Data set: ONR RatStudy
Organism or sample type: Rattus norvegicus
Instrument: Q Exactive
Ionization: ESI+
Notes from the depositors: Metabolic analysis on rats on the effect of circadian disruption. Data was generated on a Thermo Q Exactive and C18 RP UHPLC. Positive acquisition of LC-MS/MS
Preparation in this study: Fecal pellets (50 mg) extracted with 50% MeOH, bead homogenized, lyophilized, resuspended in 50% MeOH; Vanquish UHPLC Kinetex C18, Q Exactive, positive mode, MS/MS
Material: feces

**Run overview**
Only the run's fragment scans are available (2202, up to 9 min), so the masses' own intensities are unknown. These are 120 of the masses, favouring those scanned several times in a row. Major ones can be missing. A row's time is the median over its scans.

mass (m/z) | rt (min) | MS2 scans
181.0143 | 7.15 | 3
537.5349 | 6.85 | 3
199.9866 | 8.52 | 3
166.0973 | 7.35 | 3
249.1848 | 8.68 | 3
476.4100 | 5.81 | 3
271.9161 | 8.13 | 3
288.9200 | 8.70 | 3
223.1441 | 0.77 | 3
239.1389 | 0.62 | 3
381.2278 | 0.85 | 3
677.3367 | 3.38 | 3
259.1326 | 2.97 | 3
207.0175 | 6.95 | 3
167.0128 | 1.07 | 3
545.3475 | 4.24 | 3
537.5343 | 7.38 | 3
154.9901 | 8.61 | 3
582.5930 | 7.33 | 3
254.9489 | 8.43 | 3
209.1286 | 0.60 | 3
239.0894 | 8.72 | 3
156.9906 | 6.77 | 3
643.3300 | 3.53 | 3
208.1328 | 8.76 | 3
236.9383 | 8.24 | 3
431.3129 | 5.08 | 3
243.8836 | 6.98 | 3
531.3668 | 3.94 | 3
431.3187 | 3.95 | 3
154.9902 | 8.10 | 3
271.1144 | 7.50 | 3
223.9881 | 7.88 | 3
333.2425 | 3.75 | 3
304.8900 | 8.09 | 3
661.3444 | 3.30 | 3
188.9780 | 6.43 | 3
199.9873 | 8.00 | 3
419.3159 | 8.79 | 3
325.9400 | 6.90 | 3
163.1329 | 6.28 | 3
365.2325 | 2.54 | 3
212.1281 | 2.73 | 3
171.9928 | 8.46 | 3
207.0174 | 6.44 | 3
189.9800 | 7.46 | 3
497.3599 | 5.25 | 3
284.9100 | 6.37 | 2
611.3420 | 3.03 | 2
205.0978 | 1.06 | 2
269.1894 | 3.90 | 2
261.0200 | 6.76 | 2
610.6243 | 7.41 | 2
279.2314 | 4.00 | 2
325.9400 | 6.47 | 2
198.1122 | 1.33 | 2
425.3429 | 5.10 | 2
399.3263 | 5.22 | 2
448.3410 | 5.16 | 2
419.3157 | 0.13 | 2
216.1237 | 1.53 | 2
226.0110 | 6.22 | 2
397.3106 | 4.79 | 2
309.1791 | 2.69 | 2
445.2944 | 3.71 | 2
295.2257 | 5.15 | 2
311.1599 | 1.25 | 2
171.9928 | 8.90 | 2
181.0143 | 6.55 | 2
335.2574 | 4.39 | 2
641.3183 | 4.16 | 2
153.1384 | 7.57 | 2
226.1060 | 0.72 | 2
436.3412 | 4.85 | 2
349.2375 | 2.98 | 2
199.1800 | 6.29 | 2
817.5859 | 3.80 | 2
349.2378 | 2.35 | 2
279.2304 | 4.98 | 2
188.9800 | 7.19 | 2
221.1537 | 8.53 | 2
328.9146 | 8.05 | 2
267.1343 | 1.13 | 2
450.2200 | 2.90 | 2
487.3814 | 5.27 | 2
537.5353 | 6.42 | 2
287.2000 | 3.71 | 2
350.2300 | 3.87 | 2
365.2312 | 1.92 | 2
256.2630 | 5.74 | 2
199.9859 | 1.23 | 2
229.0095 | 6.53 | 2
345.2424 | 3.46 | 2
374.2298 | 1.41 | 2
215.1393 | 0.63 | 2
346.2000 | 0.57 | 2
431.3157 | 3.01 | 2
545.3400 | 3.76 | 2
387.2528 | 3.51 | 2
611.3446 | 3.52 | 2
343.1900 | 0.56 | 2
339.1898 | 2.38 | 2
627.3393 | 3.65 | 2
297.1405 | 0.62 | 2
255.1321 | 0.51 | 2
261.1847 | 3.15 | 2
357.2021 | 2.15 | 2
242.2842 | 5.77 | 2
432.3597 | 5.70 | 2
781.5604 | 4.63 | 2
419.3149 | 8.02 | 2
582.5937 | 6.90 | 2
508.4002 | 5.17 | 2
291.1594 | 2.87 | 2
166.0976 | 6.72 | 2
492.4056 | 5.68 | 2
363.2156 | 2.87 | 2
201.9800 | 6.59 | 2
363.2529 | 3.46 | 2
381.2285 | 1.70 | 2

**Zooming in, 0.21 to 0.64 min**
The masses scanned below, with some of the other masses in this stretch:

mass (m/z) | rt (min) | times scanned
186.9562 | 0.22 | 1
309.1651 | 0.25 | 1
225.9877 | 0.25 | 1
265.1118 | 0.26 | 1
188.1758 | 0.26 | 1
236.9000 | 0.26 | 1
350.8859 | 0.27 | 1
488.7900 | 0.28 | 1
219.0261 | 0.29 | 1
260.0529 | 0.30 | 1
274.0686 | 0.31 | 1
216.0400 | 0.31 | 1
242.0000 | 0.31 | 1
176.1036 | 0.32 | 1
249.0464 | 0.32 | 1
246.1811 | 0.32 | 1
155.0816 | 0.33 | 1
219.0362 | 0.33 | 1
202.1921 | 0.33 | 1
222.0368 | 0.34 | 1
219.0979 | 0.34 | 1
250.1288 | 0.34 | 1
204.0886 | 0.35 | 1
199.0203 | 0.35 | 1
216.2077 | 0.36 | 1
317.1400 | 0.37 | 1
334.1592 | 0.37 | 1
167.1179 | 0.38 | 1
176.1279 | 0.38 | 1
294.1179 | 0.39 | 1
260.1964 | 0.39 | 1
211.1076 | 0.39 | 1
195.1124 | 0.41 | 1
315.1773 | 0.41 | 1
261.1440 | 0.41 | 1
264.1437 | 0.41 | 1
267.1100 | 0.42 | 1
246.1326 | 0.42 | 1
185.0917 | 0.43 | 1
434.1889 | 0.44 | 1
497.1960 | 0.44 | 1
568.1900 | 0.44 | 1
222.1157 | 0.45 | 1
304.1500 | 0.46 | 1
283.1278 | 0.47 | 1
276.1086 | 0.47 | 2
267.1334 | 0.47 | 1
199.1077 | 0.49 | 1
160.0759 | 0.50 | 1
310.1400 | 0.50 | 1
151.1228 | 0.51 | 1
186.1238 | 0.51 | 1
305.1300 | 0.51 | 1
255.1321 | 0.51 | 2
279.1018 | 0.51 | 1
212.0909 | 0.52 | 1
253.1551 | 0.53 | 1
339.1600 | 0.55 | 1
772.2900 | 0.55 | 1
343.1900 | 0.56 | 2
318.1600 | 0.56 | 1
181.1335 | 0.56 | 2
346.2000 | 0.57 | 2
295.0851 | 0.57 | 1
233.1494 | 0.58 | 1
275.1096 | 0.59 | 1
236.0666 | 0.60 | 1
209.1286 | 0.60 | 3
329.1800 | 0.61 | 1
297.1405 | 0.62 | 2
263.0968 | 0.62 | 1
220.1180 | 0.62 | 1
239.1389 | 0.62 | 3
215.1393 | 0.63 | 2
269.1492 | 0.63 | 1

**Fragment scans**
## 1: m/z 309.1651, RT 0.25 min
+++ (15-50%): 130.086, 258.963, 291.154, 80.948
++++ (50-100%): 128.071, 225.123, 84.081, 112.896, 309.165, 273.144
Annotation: [M+H]+ of C12H24N2O7. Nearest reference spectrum fructosyl-lysine, NC(CCCCNCC(=O)C(O)C(O)C(O)CO)C(=O)O; the fit is partial, so an isomer is as likely.
Peak formulas, by exact mass:
  84.081 = C5H10N+
  128.071 = C6H10NO2+
  130.086 = C6H12NO2+
  225.123 = C11H17N2O3+
  273.144 = C12H21N2O5+
  291.154 = C12H23N2O6+
  309.165 = precursor

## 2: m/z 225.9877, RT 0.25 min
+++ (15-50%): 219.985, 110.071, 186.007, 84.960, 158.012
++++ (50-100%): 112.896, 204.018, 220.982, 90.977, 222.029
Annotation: No formula scored well. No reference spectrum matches.

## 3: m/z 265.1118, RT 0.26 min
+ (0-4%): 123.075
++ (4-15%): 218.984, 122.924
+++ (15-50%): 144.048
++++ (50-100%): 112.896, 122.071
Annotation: Composition C12H17N4OS+; not identified further. A better scan would help confirm this. Much of the strong signal is not assigned to this ion.

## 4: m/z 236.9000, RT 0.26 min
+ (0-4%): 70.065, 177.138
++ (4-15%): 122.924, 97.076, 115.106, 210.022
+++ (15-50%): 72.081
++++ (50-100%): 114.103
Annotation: No formula scored well. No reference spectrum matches.

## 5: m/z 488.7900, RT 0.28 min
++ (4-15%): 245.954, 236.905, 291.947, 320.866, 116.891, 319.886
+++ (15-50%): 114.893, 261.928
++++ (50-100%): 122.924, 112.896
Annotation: Reads as inorganic or metal-containing ion.

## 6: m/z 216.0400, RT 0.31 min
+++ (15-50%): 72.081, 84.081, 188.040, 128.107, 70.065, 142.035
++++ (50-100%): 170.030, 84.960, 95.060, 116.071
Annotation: No formula scored well. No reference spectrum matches.

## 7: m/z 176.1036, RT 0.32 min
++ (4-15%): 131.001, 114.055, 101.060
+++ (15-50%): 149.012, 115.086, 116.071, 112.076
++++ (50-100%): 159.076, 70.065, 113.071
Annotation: [M+H]+ of C6H13N3O3. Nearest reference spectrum Citrulline, NC(=O)NCCCC(N)C(=O)O; the fit is partial, so an isomer is as likely.
Peak formulas, by exact mass:
  70.065 = C4H8N+
  113.071 = C5H9N2O+
  114.055 = C5H8NO2+
  115.086 = C5H11N2O+
  116.071 = C5H10NO2+
  159.076 = C6H11N2O3+

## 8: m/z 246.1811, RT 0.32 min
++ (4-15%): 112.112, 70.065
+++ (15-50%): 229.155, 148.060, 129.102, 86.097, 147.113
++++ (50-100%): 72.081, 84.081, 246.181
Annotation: Level 3: related to the [M+H]+ ion of Lysyl-Isoleucine, CCC(C)C(NC(=O)C(N)CCCCN)C(=O)O, with -CH2 (-14.0157 Da). Formula C11H23N3O3, [M+H]+. The link is tentative.
Peak formulas, by exact mass:
  70.065 = C4H8N+
  72.081 = C4H10N+
  84.081 = C5H10N+
  86.097 = C5H12N+
  129.102 = C6H13N2O+
  147.113 = C6H15N2O2+
  229.155 = C11H21N2O3+
  246.181 = precursor

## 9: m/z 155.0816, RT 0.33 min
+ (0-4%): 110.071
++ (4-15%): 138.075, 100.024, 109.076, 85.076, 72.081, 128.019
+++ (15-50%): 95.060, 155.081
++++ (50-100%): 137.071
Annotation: C7H11N2O2+; most likely C7H10N2O2 as [M+H]+. No structure assigned.
Chance of each structure for C7H10N2O2 [M+H]+:
  3-(1-methylimidazol-4-yl)propanoic acid, Cn1cnc(CCC(=O)O)c1 (10%)
  none of these (90%)
Peak formulas, by exact mass:
  72.081 = C4H10N+
  85.076 = C4H9N2+
  95.060 = C5H7N2+
  109.076 = C6H9N2+
  137.071 = C7H9N2O+
  155.081 = precursor

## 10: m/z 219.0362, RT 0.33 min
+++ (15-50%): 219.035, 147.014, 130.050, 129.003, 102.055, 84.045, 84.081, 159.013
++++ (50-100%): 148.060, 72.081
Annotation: Low-mass fragments fit 84.045 C4H6NO+. No formula scored well. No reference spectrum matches.

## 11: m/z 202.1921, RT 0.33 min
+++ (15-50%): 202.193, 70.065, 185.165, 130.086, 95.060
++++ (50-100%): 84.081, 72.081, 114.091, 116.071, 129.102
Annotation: C10H24N3O+; most likely C10H23N3O as [M+H]+. No structure assigned.
Chance of each structure for C10H23N3O [M+H]+:
  N-[4-(4-aminobutylamino)butyl]acetamide, CC(=O)NCCCCNCCCCN (19%)
  N-[3-(4-aminobutylamino)propyl]propanamide, CCC(=O)NCCCNCCCCN (in silico) (9%)
  none of these (72%)
Peak formulas, by exact mass:
  70.065 = C4H8N+
  72.081 = C4H10N+
  84.081 = C5H10N+
  95.060 = C5H7N2+
  114.091 = C6H12NO+
  129.102 = C6H13N2O+
  185.165 = C10H21N2O+
  202.193 = precursor

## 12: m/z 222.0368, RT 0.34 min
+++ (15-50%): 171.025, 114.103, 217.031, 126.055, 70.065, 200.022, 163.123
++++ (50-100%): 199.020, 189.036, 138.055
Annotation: Low-mass fragments fit 138.055 C7H8NO2+, 70.065 C4H8N+. No formula scored well. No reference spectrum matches.

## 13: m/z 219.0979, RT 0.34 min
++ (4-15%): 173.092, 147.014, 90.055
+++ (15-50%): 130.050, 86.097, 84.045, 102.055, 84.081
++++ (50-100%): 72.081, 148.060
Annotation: C8H15N2O5+; most likely C8H14N2O5 as [M+H]+. No structure assigned.
Chance of each structure for C8H14N2O5 [M+H]+:
  Alanine glutamate, CC(N)C(=O)NC(CCC(=O)O)C(=O)O (47%)
  none of these (53%)
Peak formulas, by exact mass:
  72.081 = C4H10N+
  84.045 = C4H6NO+
  84.081 = C5H10N+
  86.097 = C5H12N+
  90.055 = C3H8NO2+
  102.055 = C4H8NO2+
  130.050 = C5H8NO3+
  148.060 = C5H10NO4+
  173.092 = C7H13N2O3+

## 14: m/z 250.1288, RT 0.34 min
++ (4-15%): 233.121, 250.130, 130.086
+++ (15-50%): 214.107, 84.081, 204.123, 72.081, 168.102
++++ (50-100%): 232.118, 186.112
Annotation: C10H20NO6+; most likely C10H19NO6 as [M+H]+. No structure assigned.
Chance of each structure for C10H19NO6 [M+H]+:
  CC(C)C(NCC1(O)OCC(O)C1O)C(=O)O (in silico) (14%)
  CC(C)C(NCC(=O)C(O)C(O)CO)C(=O)O (13%)
  O=C(O)CCCCNCC1(O)OCC(O)C1O (4%)
  none of these (69%)
Peak formulas, by exact mass:
  72.081 = C4H10N+
  84.081 = C5H10N+
  130.086 = C6H12NO2+
  168.102 = C9H14NO2+
  186.112 = C9H16NO3+
  204.123 = C9H18NO4+
  214.107 = C10H16NO4+
  232.118 = C10H18NO5+
  250.130 = precursor

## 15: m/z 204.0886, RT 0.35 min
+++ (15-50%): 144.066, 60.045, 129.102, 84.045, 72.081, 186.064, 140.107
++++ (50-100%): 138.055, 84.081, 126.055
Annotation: Low-mass fragments fit 144.066 C6H10NO3+, 138.055 C7H8NO2+, 84.081 C5H10N+, 84.045 C4H6NO+, 72.081 C4H10N+, 60.045 C2H6NO+. No formula scored well. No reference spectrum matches.

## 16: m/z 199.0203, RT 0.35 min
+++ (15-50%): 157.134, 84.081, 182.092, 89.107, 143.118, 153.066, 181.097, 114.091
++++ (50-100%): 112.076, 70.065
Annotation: No formula scored well. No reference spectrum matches.

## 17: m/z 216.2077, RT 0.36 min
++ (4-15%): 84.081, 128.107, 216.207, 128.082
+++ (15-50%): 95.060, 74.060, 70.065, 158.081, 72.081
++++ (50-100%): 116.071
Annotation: C11H26N3O+; most likely C11H25N3O as [M+H]+. No structure assigned.
Peak formulas, by exact mass:
  70.065 = C4H8N+
  72.081 = C4H10N+
  74.060 = C3H8NO+
  84.081 = C5H10N+
  95.060 = C5H7N2+
  128.107 = C7H14NO+
  216.207 = precursor

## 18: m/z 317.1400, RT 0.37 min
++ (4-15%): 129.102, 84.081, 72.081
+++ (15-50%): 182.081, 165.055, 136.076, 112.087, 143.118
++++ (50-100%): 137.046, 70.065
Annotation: Low-mass fragments fit 136.076 C8H10NO+, 84.081 C5H10N+, 72.081 C4H10N+, 70.065 C4H8N+. No formula scored well. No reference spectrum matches.

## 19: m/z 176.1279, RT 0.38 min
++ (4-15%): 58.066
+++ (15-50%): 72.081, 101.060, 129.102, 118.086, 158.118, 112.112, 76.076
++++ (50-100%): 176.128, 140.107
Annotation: C8H18NO3+; most likely C8H17NO3 as [M+H]+. No structure assigned.
Chance of each structure for C8H17NO3 [M+H]+:
  5-(2-hydroxypropylamino)pentanoic acid, CC(O)CNCCCCC(=O)O (33%)
  5-(1-hydroxypropan-2-ylamino)pentanoic acid, CC(CO)NCCCCC(=O)O (6%)
  none of these (61%)
Peak formulas, by exact mass:
  58.066 = C3H8N+
  72.081 = C4H10N+
  76.076 = C3H10NO+
  101.060 = C5H9O2+
  112.112 = C7H14N+
  118.086 = C5H12NO2+
  140.107 = C8H14NO+
  158.118 = C8H16NO2+
  176.128 = precursor

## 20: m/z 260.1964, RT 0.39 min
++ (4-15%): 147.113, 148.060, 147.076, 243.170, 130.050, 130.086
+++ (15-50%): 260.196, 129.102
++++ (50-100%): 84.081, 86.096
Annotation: C12H26N3O3+; most likely C12H25N3O3 as [M+H]+. No structure assigned. Likely class: Carboxylic acids and derivatives.
Chance of each structure for C12H25N3O3 [M+H]+:
  isoleucyl-lysine, CCC(C)C(N)C(=O)NC(CCCCN)C(=O)O (17%)
  leucyllysine, CC(C)CC(N)C(=O)NC(CCCCN)C(=O)O (10%)
  H-Lys-Leu-OH, CC(C)CC(NC(=O)C(N)CCCCN)C(=O)O (4%)
  Lysyl-Isoleucine, CCC(C)C(NC(=O)C(N)CCCCN)C(=O)O (4%)
  none of these (65%)
Peak formulas, by exact mass:
  84.081 = C5H10N+
  86.096 = C5H12N+
  129.102 = C6H13N2O+
  130.050 = C5H8NO3+
  130.086 = C6H12NO2+
  147.076 = C5H11N2O3+
  147.113 = C6H15N2O2+
  243.170 = C12H23N2O3+
  260.196 = precursor

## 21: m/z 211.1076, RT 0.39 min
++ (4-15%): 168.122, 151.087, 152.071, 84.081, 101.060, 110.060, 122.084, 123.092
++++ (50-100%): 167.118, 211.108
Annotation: Composition C10H15N2O3+; not identified further.
Peak formulas, by exact mass:
  84.081 = C5H10N+
  101.060 = C5H9O2+
  110.060 = C6H8NO+
  123.092 = C7H11N2+
  151.087 = C8H11N2O+
  152.071 = C8H10NO2+
  167.118 = C9H15N2O+
  211.108 = precursor

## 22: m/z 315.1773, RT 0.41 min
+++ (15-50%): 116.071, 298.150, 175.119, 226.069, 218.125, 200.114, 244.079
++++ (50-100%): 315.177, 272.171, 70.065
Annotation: C12H23N6O4+; most likely C12H22N6O4 as [M+H]+. No structure assigned.
Peak formulas, by exact mass:
  70.065 = C4H8N+
  116.071 = C5H10NO2+
  175.119 = C6H15N4O2+
  200.114 = C7H14N5O2+
  218.125 = C7H16N5O3+
  226.069 = C8H10N4O4+•
  272.171 = C11H22N5O3+
  298.150 = C12H20N5O4+
  315.177 = precursor

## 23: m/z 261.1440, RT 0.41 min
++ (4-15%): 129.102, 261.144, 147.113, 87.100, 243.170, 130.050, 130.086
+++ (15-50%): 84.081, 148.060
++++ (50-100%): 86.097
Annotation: Level 3: C11H20N2O5 | [M+H]+ | Leu-Glu or isomer | CC(C)CC(N)C(=O)NC(CCC(=O)O)C(=O)O.
Peak formulas, by exact mass:
  84.081 = C5H10N+
  86.097 = C5H12N+
  129.102 = C6H13N2O+
  130.050 = C5H8NO3+
  130.086 = C6H12NO2+
  147.113 = C6H15N2O2+
  148.060 = C5H10NO4+
  261.144 = precursor

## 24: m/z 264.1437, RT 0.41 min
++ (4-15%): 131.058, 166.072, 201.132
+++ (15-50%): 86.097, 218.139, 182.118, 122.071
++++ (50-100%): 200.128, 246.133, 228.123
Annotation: Level 3: related to the [M+H]+ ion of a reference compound, CC(C)CC(NC(C=O)C(O)C(O)C(O)CO)C(=O)O, with -CH2O (-30.0106 Da). Ion C11H22NO6+, neutral C11H21NO6. The link is tentative.
Peak formulas, by exact mass:
  86.097 = C5H12N+
  182.118 = C10H16NO2+
  200.128 = C10H18NO3+
  218.139 = C10H20NO4+
  228.123 = C11H18NO4+
  246.133 = C11H20NO5+

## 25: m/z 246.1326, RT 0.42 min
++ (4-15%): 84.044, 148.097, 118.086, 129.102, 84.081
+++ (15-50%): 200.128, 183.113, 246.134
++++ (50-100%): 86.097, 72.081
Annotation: Appears at about the same time as scan 24, and the two masses fit one molecule, C11H21NO6, as [M+H]+ there and [M+H-H2O]+ here. The ion is then C11H20NO5+.
Peak formulas, by exact mass:
  72.081 = C4H10N+
  84.044 = C4H6NO+
  84.081 = C5H10N+
  86.097 = C5H12N+
  118.086 = C5H12NO2+
  148.097 = C6H14NO3+
  200.128 = C10H18NO3+
  246.134 = precursor

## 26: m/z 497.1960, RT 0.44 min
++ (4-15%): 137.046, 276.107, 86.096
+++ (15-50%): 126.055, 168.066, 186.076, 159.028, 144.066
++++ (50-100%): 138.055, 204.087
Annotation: Likely (NAG)(NAM)-None, CC(=O)NC1C(OC2C(CO)OC(O)C(NC(C)=O)C2OC(C)C(=O)O)OC(CO)C(O)C1O or a close isomer (C19H32N2O13, [M+H]+). Likely class: Organooxygen compounds.
Chance of each structure for C19H32N2O13 [M+H]+:
  (NAG)(NAM)-None, CC(=O)NC1C(OC2C(CO)OC(O)C(NC(C)=O)C2OC(C)C(=O)O)OC(CO)C(O)C1O (23%)
  beta-MurNAc-(1->4)-GlcpNAc, CC(=O)NC1C(O)OC(CO)C(OC2OC(CO)C(O)C(OC(C)C(=O)O)C2NC(C)=O)C1O (15%)
  none of these (62%)
Peak formulas, by exact mass:
  86.096 = C5H12N+
  126.055 = C6H8NO2+
  138.055 = C7H8NO2+
  144.066 = C6H10NO3+
  168.066 = C8H10NO3+
  186.076 = C8H12NO4+
  204.087 = C8H14NO5+
  276.107 = C11H18NO7+

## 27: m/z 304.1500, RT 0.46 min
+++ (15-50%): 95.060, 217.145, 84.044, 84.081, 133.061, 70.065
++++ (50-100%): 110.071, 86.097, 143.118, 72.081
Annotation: C12H22N3O6+; most likely C12H21N3O6 as [M+H]+. No structure assigned.
Peak formulas, by exact mass:
  70.065 = C4H8N+
  72.081 = C4H10N+
  84.044 = C4H6NO+
  84.081 = C5H10N+
  86.097 = C5H12N+
  95.060 = C5H7N2+
  110.071 = C5H8N3+
  133.061 = C4H9N2O3+
  143.118 = C7H15N2O+

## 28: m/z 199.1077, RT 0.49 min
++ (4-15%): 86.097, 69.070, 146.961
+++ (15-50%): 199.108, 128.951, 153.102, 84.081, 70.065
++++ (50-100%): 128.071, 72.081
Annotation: C9H15N2O3+; most likely C9H14N2O3 as [M+H]+. No structure assigned.
Peak formulas, by exact mass:
  69.070 = C5H9+
  70.065 = C4H8N+
  72.081 = C4H10N+
  84.081 = C5H10N+
  86.097 = C5H12N+
  128.071 = C6H10NO2+
  153.102 = C8H13N2O+
  199.108 = precursor

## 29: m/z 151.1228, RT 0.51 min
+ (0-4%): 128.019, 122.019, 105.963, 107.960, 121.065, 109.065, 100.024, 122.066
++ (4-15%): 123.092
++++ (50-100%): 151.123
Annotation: Composition C9H15N2+; not identified further.
Peak formulas, by exact mass:
  123.092 = C7H11N2+
  151.123 = precursor

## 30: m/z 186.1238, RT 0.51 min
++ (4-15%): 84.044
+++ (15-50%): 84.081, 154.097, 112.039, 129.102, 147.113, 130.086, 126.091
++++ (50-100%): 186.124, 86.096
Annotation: Tentative composition C8H16N3O2+.
Peak formulas, by exact mass:
  84.044 = C4H6NO+
  84.081 = C5H10N+
  86.096 = C5H12N+
  112.039 = C5H6NO2+
  126.091 = C7H12NO+
  129.102 = C6H13N2O+
  130.086 = C6H12NO2+
  147.113 = C6H15N2O2+
  154.097 = C7H12N3O+
  186.124 = precursor

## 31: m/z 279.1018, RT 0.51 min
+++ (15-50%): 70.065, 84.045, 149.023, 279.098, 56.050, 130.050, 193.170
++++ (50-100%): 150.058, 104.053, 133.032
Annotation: Best structure, with high confidence: gamma-Glutamylmethionine, CSCCC(NC(=O)CCC(N)C(=O)O)C(=O)O (C10H18N2O5S, [M+H]+).
Chance of each structure for C10H18N2O5S [M+H]+:
  gamma-Glutamylmethionine, CSCCC(NC(=O)CCC(N)C(=O)O)C(=O)O (92%)
  none of these (8%)
Peak formulas, by exact mass:
  56.050 = C3H6N+
  70.065 = C4H8N+
  84.045 = C4H6NO+
  104.053 = C4H10NS+
  130.050 = C5H8NO3+
  133.032 = C5H9O2S+
  149.023 = C8H5O3+
  150.058 = C5H12NO2S+
  279.098 = precursor

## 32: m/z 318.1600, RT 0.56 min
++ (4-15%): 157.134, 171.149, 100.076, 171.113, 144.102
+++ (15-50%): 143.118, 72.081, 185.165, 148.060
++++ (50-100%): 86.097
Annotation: Low-mass fragments fit 157.134 C8H17N2O+, 86.097 C5H12N+, 72.081 C4H10N+. No formula scored well. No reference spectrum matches.

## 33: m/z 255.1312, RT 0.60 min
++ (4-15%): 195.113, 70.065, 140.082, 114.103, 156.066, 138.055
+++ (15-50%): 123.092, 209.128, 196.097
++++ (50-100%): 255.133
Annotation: C10H20N2NaO4+; most likely C10H20N2O4 as [M+Na]+. No structure assigned. This ion alone may not settle the call.
Peak formulas, by exact mass:
  70.065 = C4H8N+
  123.092 = C7H11N2+
  138.055 = C7H8NO2+
  156.066 = C7H10NO3+
  195.113 = C10H15N2O2+
  196.097 = C10H14NO3+
  255.133 = precursor

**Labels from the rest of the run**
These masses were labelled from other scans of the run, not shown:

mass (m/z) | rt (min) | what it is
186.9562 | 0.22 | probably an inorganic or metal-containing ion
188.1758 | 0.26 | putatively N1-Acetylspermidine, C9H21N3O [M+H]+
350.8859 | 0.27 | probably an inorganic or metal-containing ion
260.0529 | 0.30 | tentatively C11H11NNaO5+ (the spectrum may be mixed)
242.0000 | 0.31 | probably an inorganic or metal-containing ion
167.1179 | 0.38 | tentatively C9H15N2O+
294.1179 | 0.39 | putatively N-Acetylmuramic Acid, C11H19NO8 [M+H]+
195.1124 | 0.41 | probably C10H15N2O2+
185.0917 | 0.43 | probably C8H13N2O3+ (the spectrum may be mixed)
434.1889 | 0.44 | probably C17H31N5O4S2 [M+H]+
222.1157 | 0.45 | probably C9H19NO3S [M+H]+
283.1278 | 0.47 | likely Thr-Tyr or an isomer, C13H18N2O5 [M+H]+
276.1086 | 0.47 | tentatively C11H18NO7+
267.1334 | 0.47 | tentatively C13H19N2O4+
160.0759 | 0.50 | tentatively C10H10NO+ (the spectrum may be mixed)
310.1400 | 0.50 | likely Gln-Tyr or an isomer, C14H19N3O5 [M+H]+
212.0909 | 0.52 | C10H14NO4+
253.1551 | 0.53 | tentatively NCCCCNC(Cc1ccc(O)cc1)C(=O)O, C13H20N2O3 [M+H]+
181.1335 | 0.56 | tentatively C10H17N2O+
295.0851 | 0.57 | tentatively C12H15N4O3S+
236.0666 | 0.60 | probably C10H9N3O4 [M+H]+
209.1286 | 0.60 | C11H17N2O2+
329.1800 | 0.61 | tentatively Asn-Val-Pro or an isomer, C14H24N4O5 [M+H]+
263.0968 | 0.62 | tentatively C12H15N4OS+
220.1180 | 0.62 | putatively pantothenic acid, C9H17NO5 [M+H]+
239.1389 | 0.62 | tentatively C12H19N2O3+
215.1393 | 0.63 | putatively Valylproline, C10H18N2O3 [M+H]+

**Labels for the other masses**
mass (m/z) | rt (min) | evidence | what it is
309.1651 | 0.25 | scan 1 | tentatively fructosyl-lysine or an isomer, C12H24N2O7 [M+H]+
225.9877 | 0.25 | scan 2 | not assigned
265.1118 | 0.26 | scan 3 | probably C12H17N4OS+ (the spectrum may be mixed)
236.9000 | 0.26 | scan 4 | not assigned
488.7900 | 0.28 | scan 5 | probably an inorganic or metal-containing ion
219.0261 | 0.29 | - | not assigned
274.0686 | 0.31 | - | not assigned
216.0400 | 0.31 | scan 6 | not assigned
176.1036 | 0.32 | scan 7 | tentatively Citrulline or an isomer, C6H13N3O3 [M+H]+
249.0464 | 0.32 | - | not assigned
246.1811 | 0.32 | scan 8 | probably C11H23N3O3 [M+H]+
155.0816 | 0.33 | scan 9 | probably C7H10N2O2 [M+H]+
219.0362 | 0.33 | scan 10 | not assigned
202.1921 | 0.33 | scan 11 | probably C10H23N3O [M+H]+
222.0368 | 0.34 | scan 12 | not assigned
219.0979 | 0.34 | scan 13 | probably C8H14N2O5 [M+H]+
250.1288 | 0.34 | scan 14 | probably C10H19NO6 [M+H]+
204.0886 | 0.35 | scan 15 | not assigned
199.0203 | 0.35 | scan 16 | not assigned
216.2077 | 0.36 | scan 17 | probably C11H25N3O [M+H]+
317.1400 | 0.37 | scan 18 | not assigned
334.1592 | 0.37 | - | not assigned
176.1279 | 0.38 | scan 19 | probably C8H17NO3 [M+H]+
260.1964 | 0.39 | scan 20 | probably C12H25N3O3 [M+H]+
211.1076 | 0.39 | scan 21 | C10H15N2O3+
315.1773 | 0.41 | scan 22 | probably C12H22N6O4 [M+H]+
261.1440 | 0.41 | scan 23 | tentatively Leu-Glu or an isomer, C11H20N2O5 [M+H]+
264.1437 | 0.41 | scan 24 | probably C11H21NO6 [M+H]+
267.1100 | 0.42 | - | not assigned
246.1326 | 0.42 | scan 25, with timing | probably [M+H-H2O]+ of the molecule that gives 264.1437 (C11H21NO6)
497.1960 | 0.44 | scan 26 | likely (NAG)(NAM)-None or an isomer, C19H32N2O13 [M+H]+
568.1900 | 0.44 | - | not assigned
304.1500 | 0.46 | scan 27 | probably C12H21N3O6 [M+H]+
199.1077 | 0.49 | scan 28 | probably C9H14N2O3 [M+H]+
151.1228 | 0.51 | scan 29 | C9H15N2+
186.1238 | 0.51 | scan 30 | tentatively C8H16N3O2+
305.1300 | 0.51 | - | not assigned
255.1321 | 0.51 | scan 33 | probably C10H20N2O4 [M+Na]+
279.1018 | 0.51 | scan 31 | gamma-Glutamylmethionine, C10H18N2O5S [M+H]+
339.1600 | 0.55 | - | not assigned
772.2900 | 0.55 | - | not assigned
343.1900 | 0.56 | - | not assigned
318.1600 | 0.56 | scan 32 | not assigned
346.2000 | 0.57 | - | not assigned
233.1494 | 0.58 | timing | probably [M+H]+ of the molecule that gives 255.1321 (C10H20N2O4)
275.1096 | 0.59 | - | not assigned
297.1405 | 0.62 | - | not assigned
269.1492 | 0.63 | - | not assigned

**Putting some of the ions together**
- At 0.41 min, 2 masses probably come from one molecule, C11H21NO6: 264.1437 [M+H]+ and 246.1326 [M+H-H2O]+.
- At 0.51 min, 2 masses probably come from one molecule, C10H20N2O4: 255.1321 [M+Na]+ and 233.1494 [M+H]+.